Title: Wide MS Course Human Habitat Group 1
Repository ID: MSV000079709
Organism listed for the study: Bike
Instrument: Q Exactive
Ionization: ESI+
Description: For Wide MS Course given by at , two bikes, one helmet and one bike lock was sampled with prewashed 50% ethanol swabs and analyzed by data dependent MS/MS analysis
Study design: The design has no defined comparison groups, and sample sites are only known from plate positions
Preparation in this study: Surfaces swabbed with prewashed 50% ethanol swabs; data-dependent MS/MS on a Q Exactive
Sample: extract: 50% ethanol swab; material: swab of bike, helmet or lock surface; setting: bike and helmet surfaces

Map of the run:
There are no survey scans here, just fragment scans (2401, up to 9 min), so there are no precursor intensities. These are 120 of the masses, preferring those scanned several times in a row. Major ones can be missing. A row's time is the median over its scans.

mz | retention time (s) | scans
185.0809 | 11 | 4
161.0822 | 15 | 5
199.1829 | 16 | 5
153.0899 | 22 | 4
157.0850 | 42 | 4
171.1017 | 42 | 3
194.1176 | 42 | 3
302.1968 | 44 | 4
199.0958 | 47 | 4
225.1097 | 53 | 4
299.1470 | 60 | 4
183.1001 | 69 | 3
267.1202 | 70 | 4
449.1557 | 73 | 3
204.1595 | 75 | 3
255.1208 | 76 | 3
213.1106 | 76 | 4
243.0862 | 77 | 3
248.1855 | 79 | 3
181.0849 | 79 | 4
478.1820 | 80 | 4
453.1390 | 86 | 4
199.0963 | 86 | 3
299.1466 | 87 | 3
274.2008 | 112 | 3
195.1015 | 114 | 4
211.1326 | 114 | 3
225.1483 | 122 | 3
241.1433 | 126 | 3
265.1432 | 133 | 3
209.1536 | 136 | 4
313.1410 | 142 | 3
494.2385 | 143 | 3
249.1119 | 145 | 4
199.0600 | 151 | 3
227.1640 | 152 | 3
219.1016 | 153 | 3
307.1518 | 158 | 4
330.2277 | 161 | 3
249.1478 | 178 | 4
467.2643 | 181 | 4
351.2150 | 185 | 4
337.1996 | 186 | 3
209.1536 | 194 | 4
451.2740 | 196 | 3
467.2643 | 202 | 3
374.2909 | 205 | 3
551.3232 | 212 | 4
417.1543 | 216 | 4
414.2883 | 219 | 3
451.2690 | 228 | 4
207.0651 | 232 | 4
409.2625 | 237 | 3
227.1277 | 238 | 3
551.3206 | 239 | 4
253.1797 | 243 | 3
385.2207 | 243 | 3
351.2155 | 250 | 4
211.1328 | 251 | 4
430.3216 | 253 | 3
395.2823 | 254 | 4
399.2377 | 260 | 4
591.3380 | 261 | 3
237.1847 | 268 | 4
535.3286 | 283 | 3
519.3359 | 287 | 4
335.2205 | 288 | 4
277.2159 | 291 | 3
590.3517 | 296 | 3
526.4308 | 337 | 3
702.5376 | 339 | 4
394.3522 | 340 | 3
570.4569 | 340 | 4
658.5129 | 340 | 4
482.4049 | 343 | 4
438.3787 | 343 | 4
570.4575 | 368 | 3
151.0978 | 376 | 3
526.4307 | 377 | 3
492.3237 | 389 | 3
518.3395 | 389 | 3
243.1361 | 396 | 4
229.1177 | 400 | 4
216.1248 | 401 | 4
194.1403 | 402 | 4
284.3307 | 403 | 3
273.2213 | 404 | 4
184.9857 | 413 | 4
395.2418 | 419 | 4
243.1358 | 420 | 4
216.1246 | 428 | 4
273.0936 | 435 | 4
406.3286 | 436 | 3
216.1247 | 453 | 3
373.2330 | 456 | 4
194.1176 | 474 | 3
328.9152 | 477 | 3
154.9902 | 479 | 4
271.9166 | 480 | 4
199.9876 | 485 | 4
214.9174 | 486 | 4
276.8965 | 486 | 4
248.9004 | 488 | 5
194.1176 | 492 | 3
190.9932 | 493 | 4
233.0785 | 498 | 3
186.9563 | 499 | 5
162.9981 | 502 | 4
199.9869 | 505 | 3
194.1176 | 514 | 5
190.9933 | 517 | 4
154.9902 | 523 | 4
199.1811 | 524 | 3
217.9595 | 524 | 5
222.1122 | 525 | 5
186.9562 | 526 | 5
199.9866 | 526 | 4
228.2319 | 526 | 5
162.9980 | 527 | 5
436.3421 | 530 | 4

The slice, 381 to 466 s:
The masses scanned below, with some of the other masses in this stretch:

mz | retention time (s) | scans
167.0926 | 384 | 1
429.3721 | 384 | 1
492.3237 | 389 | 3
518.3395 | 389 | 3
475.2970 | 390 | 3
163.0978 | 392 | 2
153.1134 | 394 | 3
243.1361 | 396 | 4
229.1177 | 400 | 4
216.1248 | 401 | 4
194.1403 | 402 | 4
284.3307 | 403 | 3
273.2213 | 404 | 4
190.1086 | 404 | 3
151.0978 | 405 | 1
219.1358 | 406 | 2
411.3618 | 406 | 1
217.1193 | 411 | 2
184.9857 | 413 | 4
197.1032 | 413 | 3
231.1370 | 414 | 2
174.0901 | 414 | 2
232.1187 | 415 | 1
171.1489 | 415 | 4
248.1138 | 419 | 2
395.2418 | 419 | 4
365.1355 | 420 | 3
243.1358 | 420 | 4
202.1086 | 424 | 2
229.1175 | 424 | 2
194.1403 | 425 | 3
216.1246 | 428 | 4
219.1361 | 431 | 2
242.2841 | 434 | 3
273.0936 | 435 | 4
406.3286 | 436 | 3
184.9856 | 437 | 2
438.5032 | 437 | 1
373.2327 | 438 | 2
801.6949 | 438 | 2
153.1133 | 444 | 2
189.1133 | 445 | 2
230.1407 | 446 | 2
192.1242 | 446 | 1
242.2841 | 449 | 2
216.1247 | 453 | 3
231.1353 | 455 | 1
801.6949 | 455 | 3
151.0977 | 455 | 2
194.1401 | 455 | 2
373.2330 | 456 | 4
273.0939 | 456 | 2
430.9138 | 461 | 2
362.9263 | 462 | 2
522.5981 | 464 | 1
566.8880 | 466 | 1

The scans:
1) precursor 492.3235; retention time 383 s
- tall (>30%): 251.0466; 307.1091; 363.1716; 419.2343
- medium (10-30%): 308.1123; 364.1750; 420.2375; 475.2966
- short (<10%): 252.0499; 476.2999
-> [M+NH4]+ of C28H43O4P; best candidate, uncertain: bis(2,4-ditert-butylphenyl) hydrogen phosphate, CC(C)(C)c1ccc(OP(=O)(O)Oc2ccc(C(C)(C)C)cc2C(C)(C)C)c(C(C)(C)C)c1. Estimated probability 0.64. Class: Organic phosphoric acids and derivatives.
Assigned peaks: 251.0466: C12H12O4P+; 307.1091: C16H20O4P+; 363.1716: C20H28O4P+; 419.2343: C24H36O4P+ (loss of C4H11N); 475.2966: C28H44O4P+ (loss of NH3)
Chance of each structure for C28H43O4P [M+NH4]+: bis(2,4-ditert-butylphenyl) hydrogen phosphate, CC(C)(C)c1ccc(OP(=O)(O)Oc2ccc(C(C)(C)C)cc2C(C)(C)C)c(C(C)(C)C)c1, p=0.64; bis(2,6-ditert-butylphenyl) hydrogen phosphate, CC(C)(C)c1cccc(C(C)(C)C)c1OP(=O)(O)Oc1c(C(C)(C)C)cccc1C(C)(C)C, p=0.04; bis(3,5-ditert-butylphenyl) hydrogen phosphate, CC(C)(C)c1cc(OP(=O)(O)Oc2cc(C(C)(C)C)cc(C(C)(C)C)c2)cc(C(C)(C)C)c1, p=0.03; other, p=0.29

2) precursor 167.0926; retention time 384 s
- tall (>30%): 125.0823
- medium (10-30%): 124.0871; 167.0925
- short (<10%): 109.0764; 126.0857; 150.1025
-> Composition C7H11N4O+; not identified further. Estimated probability 0.98. Class: Organonitrogen compounds.
Assigned peaks: 109.0764: C6H9N2+ (loss of CH2N2O); 124.0871: C6H10N3+ (loss of HNCO); 125.0823: C5H9N4+ (loss of C2H2O); 167.0925: C7H11N4O+ (precursor)

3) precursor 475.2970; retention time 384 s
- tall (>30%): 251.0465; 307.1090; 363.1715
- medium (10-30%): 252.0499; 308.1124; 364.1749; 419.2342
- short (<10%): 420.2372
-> Appears at about the same time as scan 1, and the two masses fit one molecule, C28H43O4P, as [M+NH4]+ there and [M+H]+ here. So this ion is probably C28H44O4P+.
Assigned peaks: 251.0465: C12H12O4P+; 307.1090: C16H20O4P+; 363.1715: C20H28O4P+; 419.2342: C24H36O4P+ (loss of C4H8)

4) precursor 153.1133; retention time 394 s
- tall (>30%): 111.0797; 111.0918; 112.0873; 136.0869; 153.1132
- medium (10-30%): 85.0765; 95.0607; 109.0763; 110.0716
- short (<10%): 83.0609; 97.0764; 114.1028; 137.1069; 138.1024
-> Composition C7H13N4+; not identified further. Estimated probability 1.00.
Assigned peaks: 83.0609: C4H7N2+ (loss of C3H6N2); 85.0765: C4H9N2+ (loss of C3H4N2); 95.0607: C5H7N2+ (loss of C2H6N2); 97.0764: C5H9N2+ (loss of C2H4N2); 109.0763: C6H9N2+ (loss of CH4N2); 110.0716: C5H8N3+ (loss of C2H5N); 111.0918: C6H11N2+ (loss of CH2N2); 112.0873: C5H10N3+ (loss of C2H3N); 114.1028: C5H12N3+ (loss of C2HN); 136.0869: C7H10N3+ (loss of NH3); 153.1132: C7H13N4+ (precursor)

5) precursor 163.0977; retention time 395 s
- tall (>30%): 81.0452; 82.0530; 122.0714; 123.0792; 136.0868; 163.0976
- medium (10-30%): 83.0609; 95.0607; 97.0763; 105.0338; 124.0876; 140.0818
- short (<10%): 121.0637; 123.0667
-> Composition C8H11N4+; not identified further. Estimated probability 1.00.
Assigned peaks: 81.0452: C4H5N2+ (loss of C4H6N2); 83.0609: C4H7N2+ (loss of C4H4N2); 95.0607: C5H7N2+ (loss of C3H4N2); 97.0763: C5H9N2+ (loss of C3H2N2); 122.0714: C6H8N3+ (loss of C2H3N); 124.0876: C6H10N3+ (loss of C2HN); 136.0868: C7H10N3+ (loss of HCN); 163.0976: C8H11N4+ (precursor)

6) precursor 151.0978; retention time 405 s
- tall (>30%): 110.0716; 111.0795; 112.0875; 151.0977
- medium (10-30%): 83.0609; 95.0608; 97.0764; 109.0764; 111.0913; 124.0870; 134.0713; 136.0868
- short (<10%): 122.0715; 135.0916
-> Composition C7H11N4+; not identified further. Possibly formed in the source. Estimated probability 0.99.
Assigned peaks: 83.0609: C4H7N2+ (loss of C3H4N2); 95.0608: C5H7N2+ (loss of C2H4N2); 97.0764: C5H9N2+ (loss of C2H2N2); 109.0764: C6H9N2+ (loss of CH2N2); 110.0716: C5H8N3+ (loss of C2H3N); 111.0913: C6H11N2+ (loss of CN2); 112.0875: C5H10N3+ (loss of C2HN); 122.0715: C6H8N3+ (loss of CH3N); 124.0870: C6H10N3+ (loss of HCN); 134.0713: C7H8N3+ (loss of NH3); 151.0977: C7H11N4+ (precursor)

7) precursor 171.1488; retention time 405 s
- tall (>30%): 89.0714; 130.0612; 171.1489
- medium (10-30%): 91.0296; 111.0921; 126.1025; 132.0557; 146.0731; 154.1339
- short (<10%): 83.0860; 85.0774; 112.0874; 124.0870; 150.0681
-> Best ion formula, uncertain: C9H19N2O+. The call may need more than this one scan.

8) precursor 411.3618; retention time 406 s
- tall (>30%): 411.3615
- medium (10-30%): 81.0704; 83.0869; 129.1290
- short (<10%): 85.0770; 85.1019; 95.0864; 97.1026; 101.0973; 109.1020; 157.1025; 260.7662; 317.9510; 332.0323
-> Best ion formula, uncertain: C29H47O+.

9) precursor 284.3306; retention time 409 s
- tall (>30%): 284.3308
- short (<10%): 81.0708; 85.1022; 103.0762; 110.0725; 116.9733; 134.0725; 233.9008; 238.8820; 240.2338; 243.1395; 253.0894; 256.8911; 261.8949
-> Unknown.

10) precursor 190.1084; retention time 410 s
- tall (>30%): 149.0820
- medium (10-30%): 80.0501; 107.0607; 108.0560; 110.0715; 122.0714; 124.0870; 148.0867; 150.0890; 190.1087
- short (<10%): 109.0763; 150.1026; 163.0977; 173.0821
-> Composition C9H12N5+; not identified further. Estimated probability 0.97.
Assigned peaks: 80.0501: C5H6N+; 107.0607: C6H7N2+ (loss of C3H5N3); 108.0560: C5H6N3+ (loss of C4H6N2); 109.0763: C6H9N2+ (loss of C3H3N3); 110.0715: C5H8N3+ (loss of C4H4N2); 122.0714: C6H8N3+ (loss of C3H4N2); 124.0870: C6H10N3+ (loss of C3H2N2); 148.0867: C8H10N3+ (loss of CH2N2); 149.0820: C7H9N4+ (loss of C2H3N); 150.1026: C8H12N3+ (loss of CN2); 163.0977: C8H11N4+ (loss of HCN); 173.0821: C9H9N4+ (loss of NH3); 190.1087: C9H12N5+ (precursor)

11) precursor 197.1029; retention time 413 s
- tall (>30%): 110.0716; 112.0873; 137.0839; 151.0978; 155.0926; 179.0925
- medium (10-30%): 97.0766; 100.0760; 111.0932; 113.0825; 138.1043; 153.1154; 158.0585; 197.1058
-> Ion C8H13N4O2+, likely [M+H]+ of C8H12N4O2; structure open. Estimated probability 0.83.
Assigned peaks: 97.0766: C5H9N2+; 100.0760: C5H10NO+ (loss of C3H3N3O); 110.0716: C5H8N3+ (loss of C3H5NO2); 112.0873: C5H10N3+ (loss of C3H3NO2); 113.0825: C4H9N4+ (loss of C4H4O2); 151.0978: C7H11N4+ (loss of CH2O2); 155.0926: C6H11N4O+ (loss of C2H2O); 179.0925: C8H11N4O+ (loss of H2O); 197.1058: C8H13N4O2+ (precursor)
Chance of each structure for C8H12N4O2 [M+H]+: 2-acetamido-3-(1H-imidazol-5-yl)propanamide, CC(=O)NC(Cc1cnc[nH]1)C(N)=O, p=0.09; N-acetyl-2-amino-3-(1H-imidazol-5-yl)propanamide, CC(=O)NC(=O)C(N)Cc1cnc[nH]1, p=0.06; CC(=N)NC(Cc1cnc[nH]1)C(=O)O (in silico), p=0.03; other, p=0.82

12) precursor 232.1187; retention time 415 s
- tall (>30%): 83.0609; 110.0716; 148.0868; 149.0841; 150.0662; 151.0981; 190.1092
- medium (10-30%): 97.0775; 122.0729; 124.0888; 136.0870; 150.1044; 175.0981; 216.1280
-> Best ion formula, uncertain: C11H14N5O+. This ion alone may not settle the call. Estimated probability 0.86.
Assigned peaks: 83.0609: C4H7N2+; 110.0716: C5H8N3+; 122.0729: C8H10O+•; 136.0870: C7H10N3+ (loss of C4H4N2O); 148.0868: C8H10N3+ (loss of C3H4N2O); 149.0841: C9H11NO+•; 150.0662: C7H8N3O+ (loss of C4H6N2); 151.0981: C7H11N4+ (loss of C4H3NO); 175.0981: C9H11N4+ (loss of C2H3NO); 190.1092: C9H12N5+ (loss of C2H2O)

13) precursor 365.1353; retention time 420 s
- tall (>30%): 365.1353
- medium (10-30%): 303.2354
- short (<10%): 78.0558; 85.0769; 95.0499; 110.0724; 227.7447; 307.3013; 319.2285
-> Composition C20H22NaO5+; not identified further. This ion alone may not settle the call.

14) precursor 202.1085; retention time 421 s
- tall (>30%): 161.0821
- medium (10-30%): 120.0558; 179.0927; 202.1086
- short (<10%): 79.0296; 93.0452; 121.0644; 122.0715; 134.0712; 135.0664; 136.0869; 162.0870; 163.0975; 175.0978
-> Composition C10H12N5+; not identified further. Estimated probability 0.99.
Assigned peaks: 79.0296: C4H3N2+; 93.0452: C5H5N2+; 120.0558: C6H6N3+ (loss of C4H6N2); 122.0715: C6H8N3+ (loss of C4H4N2); 134.0712: C7H8N3+ (loss of C3H4N2); 161.0821: C8H9N4+ (loss of C2H3N); 163.0975: C8H11N4+ (loss of C2HN); 175.0978: C9H11N4+ (loss of HCN); 202.1086: C10H12N5+ (precursor)

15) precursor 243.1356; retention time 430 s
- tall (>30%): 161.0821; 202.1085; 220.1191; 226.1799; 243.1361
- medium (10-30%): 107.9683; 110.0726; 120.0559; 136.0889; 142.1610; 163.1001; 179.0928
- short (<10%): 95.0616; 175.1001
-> Composition C12H15N6+; not identified further. This ion alone may not settle the call. Estimated probability 0.97.
Assigned peaks: 120.0559: C6H6N3+; 161.0821: C8H9N4+ (loss of C4H6N2); 202.1085: C10H12N5+ (loss of C2H3N); 243.1361: C12H15N6+ (precursor)

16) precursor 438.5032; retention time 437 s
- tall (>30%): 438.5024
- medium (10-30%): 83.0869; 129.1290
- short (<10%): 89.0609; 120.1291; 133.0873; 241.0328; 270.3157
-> Best ion formula, uncertain: C30H64N+.

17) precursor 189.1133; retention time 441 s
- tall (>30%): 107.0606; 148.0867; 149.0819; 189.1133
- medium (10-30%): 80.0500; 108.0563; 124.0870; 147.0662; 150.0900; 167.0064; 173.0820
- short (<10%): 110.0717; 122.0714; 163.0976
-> Best ion formula, uncertain: C10H13N4+. Estimated probability 0.88.
Assigned peaks: 80.0500: C5H6N+; 107.0606: C6H7N2+ (loss of C4H6N2); 108.0563: C5H6N3+ (loss of C5H7N); 110.0717: C5H8N3+ (loss of C5H5N); 122.0714: C6H8N3+ (loss of C4H5N); 124.0870: C6H10N3+ (loss of C4H3N); 147.0662: C7H7N4+ (loss of C3H6); 148.0867: C8H10N3+ (loss of C2H3N); 149.0819: C7H9N4+ (loss of C3H4); 150.0900: C7H10N4+•; 163.0976: C8H11N4+ (loss of C2H2); 173.0820: C9H9N4+ (loss of CH4); 189.1133: C10H13N4+ (precursor)

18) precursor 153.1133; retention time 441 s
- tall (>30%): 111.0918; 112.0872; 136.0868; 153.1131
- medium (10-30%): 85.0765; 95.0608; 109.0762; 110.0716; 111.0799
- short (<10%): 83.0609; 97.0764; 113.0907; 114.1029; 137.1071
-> Composition C7H13N4+; not identified further. Estimated probability 1.00.
Assigned peaks: 83.0609: C4H7N2+ (loss of C3H6N2); 85.0765: C4H9N2+ (loss of C3H4N2); 95.0608: C5H7N2+ (loss of C2H6N2); 97.0764: C5H9N2+ (loss of C2H4N2); 109.0762: C6H9N2+ (loss of CH4N2); 110.0716: C5H8N3+ (loss of C2H5N); 111.0918: C6H11N2+ (loss of CH2N2); 112.0872: C5H10N3+ (loss of C2H3N); 114.1029: C5H12N3+ (loss of C2HN); 136.0868: C7H10N3+ (loss of NH3); 153.1131: C7H13N4+ (precursor)

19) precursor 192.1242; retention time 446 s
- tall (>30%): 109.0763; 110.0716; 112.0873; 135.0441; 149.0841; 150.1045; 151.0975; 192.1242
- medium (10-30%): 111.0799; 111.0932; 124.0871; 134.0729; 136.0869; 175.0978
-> Composition C9H14N5+; not identified further. Estimated probability 0.96.
Assigned peaks: 109.0763: C6H9N2+ (loss of C3H5N3); 110.0716: C5H8N3+ (loss of C4H6N2); 112.0873: C5H10N3+ (loss of C4H4N2); 124.0871: C6H10N3+ (loss of C3H4N2); 136.0869: C7H10N3+ (loss of C2H4N2); 151.0975: C7H11N4+ (loss of C2H3N); 175.0978: C9H11N4+ (loss of NH3); 192.1242: C9H14N5+ (precursor)

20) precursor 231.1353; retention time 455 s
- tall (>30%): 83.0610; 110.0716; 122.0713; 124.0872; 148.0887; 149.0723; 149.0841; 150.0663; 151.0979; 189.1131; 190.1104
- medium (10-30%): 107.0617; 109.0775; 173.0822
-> Composition C11H15N6+; not identified further. This ion alone may not settle the call.

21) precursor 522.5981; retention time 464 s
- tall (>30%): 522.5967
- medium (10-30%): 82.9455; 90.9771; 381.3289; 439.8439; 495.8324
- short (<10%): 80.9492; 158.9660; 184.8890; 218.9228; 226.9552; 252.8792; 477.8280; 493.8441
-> Reads as inorganic or metal-containing ion. Estimated probability 0.80.

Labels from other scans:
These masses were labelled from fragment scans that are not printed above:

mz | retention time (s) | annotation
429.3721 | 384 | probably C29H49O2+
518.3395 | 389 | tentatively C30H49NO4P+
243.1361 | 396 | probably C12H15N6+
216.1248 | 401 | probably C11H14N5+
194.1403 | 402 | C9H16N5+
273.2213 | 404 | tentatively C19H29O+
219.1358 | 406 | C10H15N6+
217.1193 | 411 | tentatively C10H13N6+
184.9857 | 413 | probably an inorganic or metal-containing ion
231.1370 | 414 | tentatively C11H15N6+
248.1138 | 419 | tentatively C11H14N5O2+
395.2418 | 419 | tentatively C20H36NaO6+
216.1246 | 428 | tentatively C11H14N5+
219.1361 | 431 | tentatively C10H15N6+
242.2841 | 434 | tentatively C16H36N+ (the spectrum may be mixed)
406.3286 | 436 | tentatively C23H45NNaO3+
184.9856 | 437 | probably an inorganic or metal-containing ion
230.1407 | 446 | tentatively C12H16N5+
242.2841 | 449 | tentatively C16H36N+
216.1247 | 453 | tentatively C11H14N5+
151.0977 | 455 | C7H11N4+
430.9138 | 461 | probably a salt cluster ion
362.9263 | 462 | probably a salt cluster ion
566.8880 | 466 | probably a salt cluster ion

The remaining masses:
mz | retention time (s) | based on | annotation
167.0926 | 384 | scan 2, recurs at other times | C7H11N4O+ (perhaps background, or a peak's tail)
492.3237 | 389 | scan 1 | tentatively bis(2,4-ditert-butylphenyl) hydrogen phosphate, C28H43O4P [M+NH4]+, usually a lab contaminant
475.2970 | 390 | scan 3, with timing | probably [M+H]+ of the molecule that gives 492.3237 (C28H43O4P), usually a lab contaminant
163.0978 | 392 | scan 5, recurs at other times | C8H11N4+ (perhaps background, or a peak's tail)
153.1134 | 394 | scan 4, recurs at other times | C7H13N4+ (perhaps background, or a peak's tail)
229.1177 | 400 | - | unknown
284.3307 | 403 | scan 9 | unknown
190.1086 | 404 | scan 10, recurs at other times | C9H12N5+ (perhaps background, or a peak's tail)
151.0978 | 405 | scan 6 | C7H11N4+
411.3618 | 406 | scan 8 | tentatively C29H47O+
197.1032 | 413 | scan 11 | probably C8H12N4O2 [M+H]+
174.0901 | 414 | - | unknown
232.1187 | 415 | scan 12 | tentatively C11H14N5O+
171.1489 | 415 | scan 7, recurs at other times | tentatively C9H19N2O+ (perhaps background, or a peak's tail)
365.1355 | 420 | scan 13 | probably C20H22NaO5+
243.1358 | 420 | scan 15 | probably C12H15N6+
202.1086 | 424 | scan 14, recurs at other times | C10H12N5+ (perhaps background, or a peak's tail)
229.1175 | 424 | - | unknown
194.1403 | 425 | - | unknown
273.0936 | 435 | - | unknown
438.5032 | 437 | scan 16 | tentatively C30H64N+
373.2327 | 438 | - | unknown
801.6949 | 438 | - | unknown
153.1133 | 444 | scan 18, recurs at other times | C7H13N4+ (perhaps background, or a peak's tail)
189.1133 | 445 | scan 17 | tentatively C10H13N4+
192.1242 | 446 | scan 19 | C9H14N5+
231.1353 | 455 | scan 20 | probably C11H15N6+
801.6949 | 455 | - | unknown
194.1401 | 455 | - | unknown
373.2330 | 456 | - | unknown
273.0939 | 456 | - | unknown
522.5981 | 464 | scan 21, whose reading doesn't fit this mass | unknown

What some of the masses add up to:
- At 389 s, 2 masses probably come from one molecule, tentatively bis(2,4-ditert-butylphenyl) hydrogen phosphate (C28H43O4P), usually a lab contaminant: 492.3237 [M+NH4]+ and 475.2970 [M+H]+.